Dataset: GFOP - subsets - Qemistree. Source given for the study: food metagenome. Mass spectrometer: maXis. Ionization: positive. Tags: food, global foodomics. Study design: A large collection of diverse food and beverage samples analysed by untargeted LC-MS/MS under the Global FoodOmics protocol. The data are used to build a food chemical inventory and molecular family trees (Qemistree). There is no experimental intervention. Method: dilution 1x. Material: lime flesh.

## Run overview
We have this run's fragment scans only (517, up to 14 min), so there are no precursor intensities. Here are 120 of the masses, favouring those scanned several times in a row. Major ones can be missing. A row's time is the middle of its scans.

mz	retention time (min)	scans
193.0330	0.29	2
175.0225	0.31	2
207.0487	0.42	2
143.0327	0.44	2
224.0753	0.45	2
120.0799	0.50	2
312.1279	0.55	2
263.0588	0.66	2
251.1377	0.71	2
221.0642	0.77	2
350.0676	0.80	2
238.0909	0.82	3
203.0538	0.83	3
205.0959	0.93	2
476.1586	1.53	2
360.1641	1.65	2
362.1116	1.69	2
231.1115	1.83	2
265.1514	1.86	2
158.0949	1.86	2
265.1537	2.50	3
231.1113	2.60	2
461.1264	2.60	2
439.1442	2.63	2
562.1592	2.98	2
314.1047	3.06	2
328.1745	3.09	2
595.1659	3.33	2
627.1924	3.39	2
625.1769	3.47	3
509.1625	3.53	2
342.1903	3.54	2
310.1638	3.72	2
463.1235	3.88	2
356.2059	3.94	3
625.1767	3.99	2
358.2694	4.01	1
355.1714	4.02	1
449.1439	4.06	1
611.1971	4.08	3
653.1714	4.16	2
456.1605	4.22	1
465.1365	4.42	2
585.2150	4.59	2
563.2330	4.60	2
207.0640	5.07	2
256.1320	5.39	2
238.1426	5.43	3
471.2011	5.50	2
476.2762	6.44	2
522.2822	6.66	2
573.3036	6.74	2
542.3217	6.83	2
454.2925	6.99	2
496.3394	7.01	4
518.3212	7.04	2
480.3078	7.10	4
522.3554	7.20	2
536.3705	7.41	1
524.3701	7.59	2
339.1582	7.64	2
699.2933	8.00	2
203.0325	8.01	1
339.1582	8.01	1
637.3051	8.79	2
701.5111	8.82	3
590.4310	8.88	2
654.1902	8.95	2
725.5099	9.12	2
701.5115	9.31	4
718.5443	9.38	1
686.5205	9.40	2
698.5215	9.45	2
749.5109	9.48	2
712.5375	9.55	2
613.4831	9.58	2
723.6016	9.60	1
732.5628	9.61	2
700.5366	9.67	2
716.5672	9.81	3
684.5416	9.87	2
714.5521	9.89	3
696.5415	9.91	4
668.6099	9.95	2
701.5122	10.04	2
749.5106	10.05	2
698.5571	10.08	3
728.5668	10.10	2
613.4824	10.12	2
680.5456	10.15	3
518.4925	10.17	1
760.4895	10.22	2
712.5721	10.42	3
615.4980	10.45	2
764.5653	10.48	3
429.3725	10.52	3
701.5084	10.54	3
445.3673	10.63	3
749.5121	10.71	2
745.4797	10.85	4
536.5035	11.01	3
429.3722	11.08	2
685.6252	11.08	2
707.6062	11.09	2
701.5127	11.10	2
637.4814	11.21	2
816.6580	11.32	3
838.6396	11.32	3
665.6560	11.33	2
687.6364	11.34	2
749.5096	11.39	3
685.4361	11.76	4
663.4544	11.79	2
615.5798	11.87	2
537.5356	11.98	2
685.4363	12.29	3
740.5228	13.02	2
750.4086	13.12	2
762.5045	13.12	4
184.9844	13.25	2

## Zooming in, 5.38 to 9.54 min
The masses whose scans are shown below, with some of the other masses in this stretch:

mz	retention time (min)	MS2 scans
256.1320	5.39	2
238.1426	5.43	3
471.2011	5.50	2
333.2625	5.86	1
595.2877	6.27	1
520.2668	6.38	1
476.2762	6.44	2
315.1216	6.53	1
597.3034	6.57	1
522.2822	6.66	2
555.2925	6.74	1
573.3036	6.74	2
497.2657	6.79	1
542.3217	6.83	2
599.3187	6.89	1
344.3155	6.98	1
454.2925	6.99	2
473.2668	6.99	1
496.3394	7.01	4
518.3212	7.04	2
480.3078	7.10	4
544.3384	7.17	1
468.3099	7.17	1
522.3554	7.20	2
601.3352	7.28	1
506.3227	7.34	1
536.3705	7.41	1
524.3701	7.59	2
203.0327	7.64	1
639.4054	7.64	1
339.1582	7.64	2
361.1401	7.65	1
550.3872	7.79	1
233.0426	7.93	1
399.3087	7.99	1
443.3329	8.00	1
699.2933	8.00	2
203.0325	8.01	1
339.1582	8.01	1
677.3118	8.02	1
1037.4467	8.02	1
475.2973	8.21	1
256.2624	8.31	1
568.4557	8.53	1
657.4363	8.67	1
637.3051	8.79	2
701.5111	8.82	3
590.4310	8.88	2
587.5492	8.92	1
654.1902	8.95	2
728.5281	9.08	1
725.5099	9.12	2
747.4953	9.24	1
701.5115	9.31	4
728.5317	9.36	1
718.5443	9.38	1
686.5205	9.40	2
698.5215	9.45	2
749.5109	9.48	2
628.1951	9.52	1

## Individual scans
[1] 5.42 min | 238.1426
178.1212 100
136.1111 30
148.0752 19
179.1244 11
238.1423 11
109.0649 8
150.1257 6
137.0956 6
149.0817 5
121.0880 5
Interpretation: Ion C13H20NO3+, likely [M+H]+ of C13H19NO3; structure open.
Peaks:
109.0649: C7H9O+ (C6H11NO2 lost)
136.1111: C9H14N+ (C4H6O3 lost)
137.0956: C9H13O+ (C4H7NO2 lost)
148.0752: C9H10NO+ (C4H10O2 lost)
150.1257: C10H16N+ (C3H4O3 lost)
178.1212: C11H16NO+ (C2H4O2 lost)
238.1423: C13H20NO3+ (precursor)

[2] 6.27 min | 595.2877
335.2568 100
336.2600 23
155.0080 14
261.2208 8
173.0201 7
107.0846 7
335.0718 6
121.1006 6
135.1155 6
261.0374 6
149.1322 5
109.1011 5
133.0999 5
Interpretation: Likely the lipid LPI 18:3 (C27H47O12P, [M+H]+).
Peaks:
107.0846: C8H11+
109.1011: C8H13+
121.1006: C9H13+
133.0999: C10H13+
135.1155: C10H15+
149.1322: C11H17+
155.0080: C3H8O5P+
173.0201: C3H10O6P+
261.2208: C18H29O+
335.0718: C9H20O11P+
335.2568: C21H35O3+

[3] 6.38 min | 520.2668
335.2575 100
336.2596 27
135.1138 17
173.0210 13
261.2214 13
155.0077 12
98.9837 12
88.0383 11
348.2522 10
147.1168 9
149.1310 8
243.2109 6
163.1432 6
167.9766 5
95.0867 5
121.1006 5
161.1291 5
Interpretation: Likely the lipid LPS 18:3 (C24H42NO9P, [M+H]+).
Peaks:
88.0383: C3H6NO2+
98.9837: H4O4P+
121.1006: C9H13+
147.1168: C11H15+
149.1310: C11H17+
243.2109: C18H27+
261.2214: C18H29O+
335.2575: C21H35O3+ (C3H8NO6P lost)
348.2522: C21H34NO3+ (C3H9O6P lost)

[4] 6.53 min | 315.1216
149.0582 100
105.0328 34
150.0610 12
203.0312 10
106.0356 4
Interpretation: [M+H]+ of C18H18O5; probably Diethylene glycol dibenzoate, O=C(OCCOCCOC(=O)c1ccccc1)c1ccccc1 or a near isomer.
Chance of each structure for C18H18O5 [M+H]+:
Diethylene glycol dibenzoate, O=C(OCCOCCOC(=O)c1ccccc1)c1ccccc1, p=42%
not listed, p=58%
Peaks:
105.0328: C7H5O+
149.0582: C9H9O2+ (C9H10O3 lost)
203.0312: C11H7O4+ (C7H12O lost)

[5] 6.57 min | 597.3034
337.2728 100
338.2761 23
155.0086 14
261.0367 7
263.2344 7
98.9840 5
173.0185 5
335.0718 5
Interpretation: A weak lead: LPI 18:2, C27H49O12P, [M+H]+.
Peaks:
98.9840: H4O4P+
155.0086: C3H8O5P+
173.0185: C3H10O6P+
263.2344: C18H31O+
335.0718: C9H20O11P+
337.2728: C21H37O3+

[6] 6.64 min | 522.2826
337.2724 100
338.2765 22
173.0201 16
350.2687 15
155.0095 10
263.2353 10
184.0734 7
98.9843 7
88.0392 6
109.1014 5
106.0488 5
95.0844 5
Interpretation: Likely the lipid LPS 18:2 (C24H44NO9P, [M+H]+).
Peaks:
88.0392: C3H6NO2+
95.0844: C7H11+
98.9843: H4O4P+
106.0488: C3H8NO3+
109.1014: C8H13+
155.0095: C3H8O5P+
173.0201: C3H10O6P+
263.2353: C18H31O+
337.2724: C21H37O3+ (C3H8NO6P lost)
350.2687: C21H36NO3+ (C3H9O6P lost)

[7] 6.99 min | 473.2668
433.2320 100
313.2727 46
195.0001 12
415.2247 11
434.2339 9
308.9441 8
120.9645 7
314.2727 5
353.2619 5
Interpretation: Candidate ion formulas, none certain: C23H41N2O6S+, score 0.12. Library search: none.

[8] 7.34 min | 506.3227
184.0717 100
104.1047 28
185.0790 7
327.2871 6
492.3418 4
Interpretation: Ion C25H49NO7P+, likely [M+H]+ of C25H48NO7P; structure open.
Peaks:
184.0717: C5H15NO4P+
185.0790: C9H13O4+
327.2871: C20H39O3+ (C5H10NO4P lost)

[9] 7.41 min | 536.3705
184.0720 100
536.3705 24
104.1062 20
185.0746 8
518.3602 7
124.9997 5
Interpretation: Level 3: LPC 19:1 | C27H54NO7P | [M+H]+.
Peaks:
104.1062: C5H14NO+
124.9997: C2H6O4P+
184.0720: C5H15NO4P+
518.3602: C27H53NO6P+ (H2O lost)
536.3705: C27H55NO7P+ (precursor)

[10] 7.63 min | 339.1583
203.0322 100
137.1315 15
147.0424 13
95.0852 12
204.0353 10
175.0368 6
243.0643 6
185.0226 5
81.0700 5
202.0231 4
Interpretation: [M+H]+ of C21H22O4; probably 8-geranyloxypsoralen, CC(C)=CCCC(C)=CCOc1c2occc2cc2ccc(=O)oc12 or a near isomer. Likely class: Coumarins and derivatives.
Chance of each structure for C21H22O4 [M+H]+:
8-geranyloxypsoralen, CC(C)=CCCC(C)=CCOc1c2occc2cc2ccc(=O)oc12, p=26%
CC1=C(COc2c3occc3cc3ccc(=O)oc23)CC(C)(C)CC1, p=8%
not listed, p=66%
Peaks:
81.0700: C6H9+
95.0852: C7H11+
137.1315: C10H17+
147.0424: C9H7O2+ (C12H16O2 lost)
175.0368: C10H7O3+ (C11H16O lost)
203.0322: C11H7O4+ (C10H16 lost)
243.0643: C14H11O4+ (C7H12 lost)

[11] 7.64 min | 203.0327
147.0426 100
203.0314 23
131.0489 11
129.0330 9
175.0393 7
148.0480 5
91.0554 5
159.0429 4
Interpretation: The ion is C11H7O4+. Likely class: Coumarins and derivatives.
Peaks:
129.0330: C9H5O+ (C2H2O3 lost)
131.0489: C9H7O+ (C2O3 lost)
147.0426: C9H7O2+ (C2O2 lost)
159.0429: C10H7O2+ (CO2 lost)
175.0393: C10H7O3+ (CO lost)
203.0314: C11H7O4+ (precursor)

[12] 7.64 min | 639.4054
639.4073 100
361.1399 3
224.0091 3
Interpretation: The ion is C33H60NaO10+. This ion alone may not settle the call.

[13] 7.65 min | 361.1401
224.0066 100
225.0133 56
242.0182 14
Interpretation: Elutes with scan 10, and the two masses fit one molecule, C21H22O4, as [M+H]+ there and [M+Na]+ here. Tentatively 8-geranyloxypsoralen, CC(C)=CCCC(C)=CCOc1c2occc2cc2ccc(=O)oc12 or a related isomer (C21H22O4, [M+Na]+).
Chance of each structure for C21H22O4 [M+Na]+:
8-geranyloxypsoralen, CC(C)=CCCC(C)=CCOc1c2occc2cc2ccc(=O)oc12, p=23%
Archangelin, CC1=C(COc2c3ccoc3cc3oc(=O)ccc23)CCC(C)(C)C1, p=6%
Bergamottin, CC(C)=CCCC(C)=CCOc1c2ccoc2cc2oc(=O)ccc12, p=6%
CC1=C(COc2c3occc3cc3ccc(=O)oc23)CC(C)(C)CC1, p=3%
not listed, p=62%
Peaks:
225.0133: C11H6NaO4+ (C10H16 lost)

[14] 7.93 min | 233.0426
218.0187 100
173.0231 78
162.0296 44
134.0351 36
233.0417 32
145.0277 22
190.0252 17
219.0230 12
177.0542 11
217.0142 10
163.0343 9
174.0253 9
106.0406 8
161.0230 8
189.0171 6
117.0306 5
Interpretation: The ion is C12H9O5+. Likely class: Coumarins and derivatives.
Peaks:
145.0277: C9H5O2+ (C3H4O3 lost)
161.0230: C9H5O3+ (C3H4O2 lost)
177.0542: C10H9O3+ (C2O2 lost)
233.0417: C12H9O5+ (precursor)

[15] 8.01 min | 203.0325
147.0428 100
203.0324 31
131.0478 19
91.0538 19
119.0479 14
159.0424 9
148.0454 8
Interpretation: The ion is C11H7O4+. Likely class: Coumarins and derivatives.
Peaks:
119.0479: C8H7O+ (C3O3 lost)
131.0478: C9H7O+ (C2O3 lost)
147.0428: C9H7O2+ (C2O2 lost)
159.0424: C10H7O2+ (CO2 lost)
203.0324: C11H7O4+ (precursor)

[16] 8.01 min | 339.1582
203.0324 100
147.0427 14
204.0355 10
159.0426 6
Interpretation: [M+H]+ of C21H22O4, probably Bergamottin, CC(C)=CCCC(C)=CCOc1c2ccoc2cc2oc(=O)ccc12.
Chance of each structure for C21H22O4 [M+H]+:
Bergamottin, CC(C)=CCCC(C)=CCOc1c2ccoc2cc2oc(=O)ccc12, p=72%
not listed, p=28%
Peaks:
147.0427: C9H7O2+ (C12H16O2 lost)
159.0426: C10H7O2+ (C11H16O2 lost)
203.0324: C11H7O4+ (*Oc1c2ccoc2cc2oc(=O)ccc12)

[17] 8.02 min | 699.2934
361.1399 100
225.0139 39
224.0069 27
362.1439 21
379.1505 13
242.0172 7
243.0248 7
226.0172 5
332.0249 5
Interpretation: Elutes with scan 16, and together they fit one molecule, C21H22O4, as [M+H]+ there and [2M+Na]+ here. That would make the ion C42H44NaO8+.
Peaks:
225.0139: C11H6NaO4+
243.0248: C11H8NaO5+

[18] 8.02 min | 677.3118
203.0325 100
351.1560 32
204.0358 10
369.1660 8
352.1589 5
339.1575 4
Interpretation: Elutes with scan 16, and together they fit one molecule, C21H22O4, as [M+H]+ there and [2M+H]+ here. So this ion is probably C42H45O8+.
Peaks:
203.0325: C11H7O4+
339.1575: C21H23O4+
351.1560: C22H23O4+
369.1660: C22H25O5+

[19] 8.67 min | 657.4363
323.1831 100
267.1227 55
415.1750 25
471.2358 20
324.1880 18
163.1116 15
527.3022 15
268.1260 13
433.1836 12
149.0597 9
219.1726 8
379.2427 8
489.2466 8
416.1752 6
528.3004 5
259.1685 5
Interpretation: Tentatively CC(C)(C)c1cc(CCC(=O)OCC(CO)(CO)COC(=O)CCc2cc(C(C)(C)C)c(O)c(C(C)(C)C)c2)cc(C(C)(C)C)c1O (C39H60O8, [M+H]+). Likely class: Benzene and substituted derivatives.
Chance of each structure for C39H60O8 [M+H]+:
CC(C)(C)c1cc(CCC(=O)OCC(CO)(CO)COC(=O)CCc2cc(C(C)(C)C)c(O)c(C(C)(C)C)c2)cc(C(C)(C)C)c1O, p=64%
CC(C)(C)c1cc(CCC(=O)OCC(C)(COC(=O)CCc2cc(C(C)(C)C)c(O)c(C(C)(C)C)c2)C(O)O)cc(C(C)(C)C)c1O, p=7%
not listed, p=29%
Peaks:
149.0597: C9H9O2+
163.1116: C11H15O+
219.1726: C15H23O+
259.1685: C17H23O2+
267.1227: C14H19O5+
323.1831: C18H27O5+
379.2427: C22H35O5+
415.1750: C23H27O7+
433.1836: C23H29O8+
471.2358: C27H35O7+ (C12H26O lost)
489.2466: C27H37O8+ (C12H24 lost)

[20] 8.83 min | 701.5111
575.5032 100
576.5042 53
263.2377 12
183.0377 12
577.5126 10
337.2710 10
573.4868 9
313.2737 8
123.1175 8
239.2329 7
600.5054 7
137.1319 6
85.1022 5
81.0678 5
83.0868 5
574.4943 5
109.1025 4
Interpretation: Tentatively 1-palmitoyl-2-linoleoyl-glycero-3-phosphoethanol, CCCCCC=CCC=CCCCCCCCC(=O)OC(COC(=O)CCCCCCCCCCCCCCC)COP(=O)(O)OCC or a related isomer (C39H73O8P, [M+H]+). Likely class: Glycerophospholipids.
Peaks:
123.1175: C9H15+
137.1319: C10H17+
313.2737: C19H37O3+
337.2710: C21H37O3+
573.4868: C37H65O4+
575.5032: C37H67O4+ (C2H7O4P lost)
577.5126: C37H69O4+ (C2H5O4P lost)

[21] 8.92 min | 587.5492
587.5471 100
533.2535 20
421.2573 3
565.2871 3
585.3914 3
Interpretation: The ion is C36H72N2NaO2+. This ion alone may not settle the call.

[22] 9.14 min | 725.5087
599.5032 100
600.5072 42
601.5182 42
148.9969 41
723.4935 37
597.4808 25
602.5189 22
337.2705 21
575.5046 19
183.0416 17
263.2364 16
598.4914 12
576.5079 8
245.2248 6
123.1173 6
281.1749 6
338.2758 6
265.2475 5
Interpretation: Ion C41H74O8P+, likely [M+H]+ of C41H73O8P; structure open.
Peaks:
123.1173: C9H15+
245.2248: C18H29+
263.2364: C18H31O+
281.1749: C16H25O4+
337.2705: C21H37O3+
575.5046: C37H67O4+ (C4H7O4P lost)
599.5032: C39H67O4+ (C2H7O4P lost)
601.5182: C39H69O4+ (C2H5O4P lost)

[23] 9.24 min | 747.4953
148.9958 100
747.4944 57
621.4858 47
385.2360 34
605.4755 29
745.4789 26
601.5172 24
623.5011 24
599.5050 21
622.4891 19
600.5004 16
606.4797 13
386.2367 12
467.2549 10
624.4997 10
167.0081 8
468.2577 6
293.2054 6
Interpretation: The ion is C41H73NaO8P+. Likely class: Glycerophospholipids.
Peaks:
148.9958: C2H7NaO4P+
293.2054: C16H30NaO3+
599.5050: C39H67O4+ (C2H6NaO4P lost)
623.5011: C39H68NaO4+ (C2H5O4P lost)
747.4944: C41H73NaO8P+ (precursor)

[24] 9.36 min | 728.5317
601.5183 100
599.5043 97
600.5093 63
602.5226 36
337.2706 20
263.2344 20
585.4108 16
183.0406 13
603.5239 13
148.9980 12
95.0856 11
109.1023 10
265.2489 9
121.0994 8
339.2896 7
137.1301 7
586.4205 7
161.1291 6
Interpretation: Best ion formula, uncertain: C41H76O8P+. The selected precursor is its M+1 isotope peak.

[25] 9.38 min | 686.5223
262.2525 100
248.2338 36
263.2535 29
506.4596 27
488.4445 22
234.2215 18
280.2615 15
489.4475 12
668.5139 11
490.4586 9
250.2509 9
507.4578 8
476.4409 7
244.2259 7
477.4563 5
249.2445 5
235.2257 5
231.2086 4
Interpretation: A weak lead: HexCer 32:2;O3, C38H71NO9, [M+H]+.
Peaks:
231.2086: C17H27+
234.2215: C16H28N+
244.2259: C14H30NO2+
248.2338: C17H30N+
250.2509: C17H32N+
262.2525: C18H32N+
280.2615: C18H34NO+
476.4409: C31H58NO2+
488.4445: C32H58NO2+ (C6H14O7 lost)
489.4475: C29H61O5+ (C9H11NO4 lost)
490.4586: C32H60NO2+ (C6H12O7 lost)

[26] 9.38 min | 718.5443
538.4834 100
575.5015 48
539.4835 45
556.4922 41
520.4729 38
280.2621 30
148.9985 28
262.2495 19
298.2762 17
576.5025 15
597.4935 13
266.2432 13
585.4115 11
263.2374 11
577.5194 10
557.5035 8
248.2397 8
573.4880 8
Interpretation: Ion C39H76NO10+, likely [M+H]+ of C39H75NO10; structure open. Likely class: Sphingolipids.
Peaks:
262.2495: C18H32N+
263.2374: C18H31O+
280.2621: C18H34NO+
520.4729: C33H62NO3+ (C6H14O7 lost)
538.4834: C33H64NO4+ (C6H12O6 lost)
539.4835: C37H63O2+
556.4922: C33H66NO5+ (C6H10O5 lost)
573.4880: C37H65O4+
575.5015: C37H67O4+
577.5194: C37H69O4+ (C2H7NO6 lost)

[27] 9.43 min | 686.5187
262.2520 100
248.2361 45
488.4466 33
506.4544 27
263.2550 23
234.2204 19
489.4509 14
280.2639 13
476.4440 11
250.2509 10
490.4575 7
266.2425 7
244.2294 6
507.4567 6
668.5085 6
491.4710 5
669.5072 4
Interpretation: A weak lead: HexCer 32:2;O3, C38H71NO9, [M+H]+.
Peaks:
234.2204: C16H28N+
248.2361: C17H30N+
250.2509: C17H32N+
262.2520: C18H32N+
280.2639: C18H34NO+
476.4440: C31H58NO2+
488.4466: C32H58NO2+ (C6H14O7 lost)
490.4575: C32H60NO2+ (C6H12O7 lost)
506.4544: C32H60NO3+ (C6H12O6 lost)
668.5085: C38H70NO8+ (H2O lost)

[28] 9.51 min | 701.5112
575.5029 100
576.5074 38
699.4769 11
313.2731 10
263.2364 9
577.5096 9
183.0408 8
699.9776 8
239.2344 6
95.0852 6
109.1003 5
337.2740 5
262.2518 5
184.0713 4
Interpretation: Tentatively 1-palmitoyl-2-linoleoyl-glycero-3-phosphoethanol, CCCCCC=CCC=CCCCCCCCC(=O)OC(COC(=O)CCCCCCCCCCCCCCC)COP(=O)(O)OCC or a related isomer (C39H73O8P, [M+H]+). Likely class: Glycerophospholipids.
Peaks:
95.0852: C7H11+
109.1003: C8H13+
183.0408: C5H12O5P+
239.2344: C16H31O+
263.2364: C18H31O+
313.2731: C19H37O3+
337.2740: C21H37O3+
575.5029: C37H67O4+ (C2H7O4P lost)

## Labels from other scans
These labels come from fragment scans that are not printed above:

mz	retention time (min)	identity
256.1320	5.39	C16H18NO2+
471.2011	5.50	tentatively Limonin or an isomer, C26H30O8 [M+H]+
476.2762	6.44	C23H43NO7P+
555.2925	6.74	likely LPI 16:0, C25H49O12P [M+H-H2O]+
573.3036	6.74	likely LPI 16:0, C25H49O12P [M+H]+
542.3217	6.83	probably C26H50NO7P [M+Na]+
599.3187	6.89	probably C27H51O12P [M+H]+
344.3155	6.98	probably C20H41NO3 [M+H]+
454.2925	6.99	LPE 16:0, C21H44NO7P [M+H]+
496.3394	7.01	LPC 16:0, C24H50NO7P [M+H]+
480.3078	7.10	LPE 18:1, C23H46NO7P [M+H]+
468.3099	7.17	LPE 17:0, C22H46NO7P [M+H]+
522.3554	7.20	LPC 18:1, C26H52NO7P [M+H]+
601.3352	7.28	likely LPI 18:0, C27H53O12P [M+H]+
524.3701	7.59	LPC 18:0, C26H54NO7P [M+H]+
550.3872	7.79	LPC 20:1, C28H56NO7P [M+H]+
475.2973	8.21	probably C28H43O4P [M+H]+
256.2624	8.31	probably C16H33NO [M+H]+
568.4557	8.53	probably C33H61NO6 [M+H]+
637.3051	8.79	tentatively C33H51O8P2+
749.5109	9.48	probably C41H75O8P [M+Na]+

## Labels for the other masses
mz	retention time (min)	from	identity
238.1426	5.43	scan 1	probably C13H19NO3 [M+H]+
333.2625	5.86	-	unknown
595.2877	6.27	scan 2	likely LPI 18:3, C27H47O12P [M+H]+
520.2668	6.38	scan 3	likely LPS 18:3, C24H42NO9P [M+H]+
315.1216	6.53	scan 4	likely Diethylene glycol dibenzoate or an isomer, C18H18O5 [M+H]+, usually a lab contaminant
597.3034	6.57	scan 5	tentatively LPI 18:2, C27H49O12P [M+H]+
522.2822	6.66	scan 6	likely LPS 18:2, C24H44NO9P [M+H]+
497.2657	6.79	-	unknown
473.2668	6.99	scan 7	unknown
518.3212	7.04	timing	probably [M+Na]+ of the molecule that gives 496.3394 (LPC 16:0)
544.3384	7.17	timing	probably [M+Na]+ of the molecule that gives 522.3554 (LPC 18:1)
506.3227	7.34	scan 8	probably C25H48NO7P [M+H]+
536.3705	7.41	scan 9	LPC 19:1, C27H54NO7P [M+H]+
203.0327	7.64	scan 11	C11H7O4+
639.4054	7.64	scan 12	probably C33H60NaO10+
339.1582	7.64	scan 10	likely 8-geranyloxypsoralen or an isomer, C21H22O4 [M+H]+
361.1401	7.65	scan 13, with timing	probably [M+Na]+ of the molecule that gives 339.1582 (likely 8-geranyloxypsoralen or an isomer)
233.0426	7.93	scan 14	C12H9O5+
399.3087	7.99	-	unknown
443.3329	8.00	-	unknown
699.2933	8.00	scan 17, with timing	probably [2M+Na]+ of the molecule that gives 339.1582 (likely Bergamottin)
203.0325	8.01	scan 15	C11H7O4+
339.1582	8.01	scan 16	likely Bergamottin, C21H22O4 [M+H]+
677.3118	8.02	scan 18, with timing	probably [2M+H]+ of the molecule that gives 339.1582 (likely Bergamottin)
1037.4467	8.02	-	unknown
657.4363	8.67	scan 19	tentatively CC(C)(C)c1cc(CCC(=O)OCC(CO)(CO)COC(=O)CCc2cc(C(C)(C)C)c(O)c(C(C)(C)C)c2)cc(C(C)(C)C)c1O, C39H60O8 [M+H]+, usually a lab contaminant
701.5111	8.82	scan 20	tentatively 1-palmitoyl-2-linoleoyl-glycero-3-phosphoethanol or an isomer, C39H73O8P [M+H]+
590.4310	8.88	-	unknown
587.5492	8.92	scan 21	probably C36H72N2NaO2+
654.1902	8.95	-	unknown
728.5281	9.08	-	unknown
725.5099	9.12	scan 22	probably C41H73O8P [M+H]+
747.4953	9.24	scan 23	C41H73NaO8P+
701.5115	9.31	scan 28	tentatively 1-palmitoyl-2-linoleoyl-glycero-3-phosphoethanol or an isomer, C39H73O8P [M+H]+
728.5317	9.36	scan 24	perhaps an isotope peak of C41H76O8P+
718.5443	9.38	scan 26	probably C39H75NO10 [M+H]+
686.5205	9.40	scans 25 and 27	tentatively HexCer 32:2;O3, C38H71NO9 [M+H]+
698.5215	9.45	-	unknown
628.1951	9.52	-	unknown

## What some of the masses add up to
- At 7.01 min, 2 masses probably come from one molecule, LPC 16:0 (C24H50NO7P): 496.3394 [M+H]+ and 518.3212 [M+Na]+.
- At 7.20 min, 2 masses probably come from one molecule, LPC 18:1 (C26H52NO7P): 522.3554 [M+H]+ and 544.3384 [M+Na]+.
- At 7.64 min, 2 masses probably come from one molecule, likely 8-geranyloxypsoralen or an isomer (C21H22O4): 339.1582 [M+H]+ and 361.1401 [M+Na]+.
- At 8.01 min, 3 masses probably come from one molecule, likely Bergamottin (C21H22O4): 339.1582 [M+H]+, 677.3118 [2M+H]+ and 699.2933 [2M+Na]+.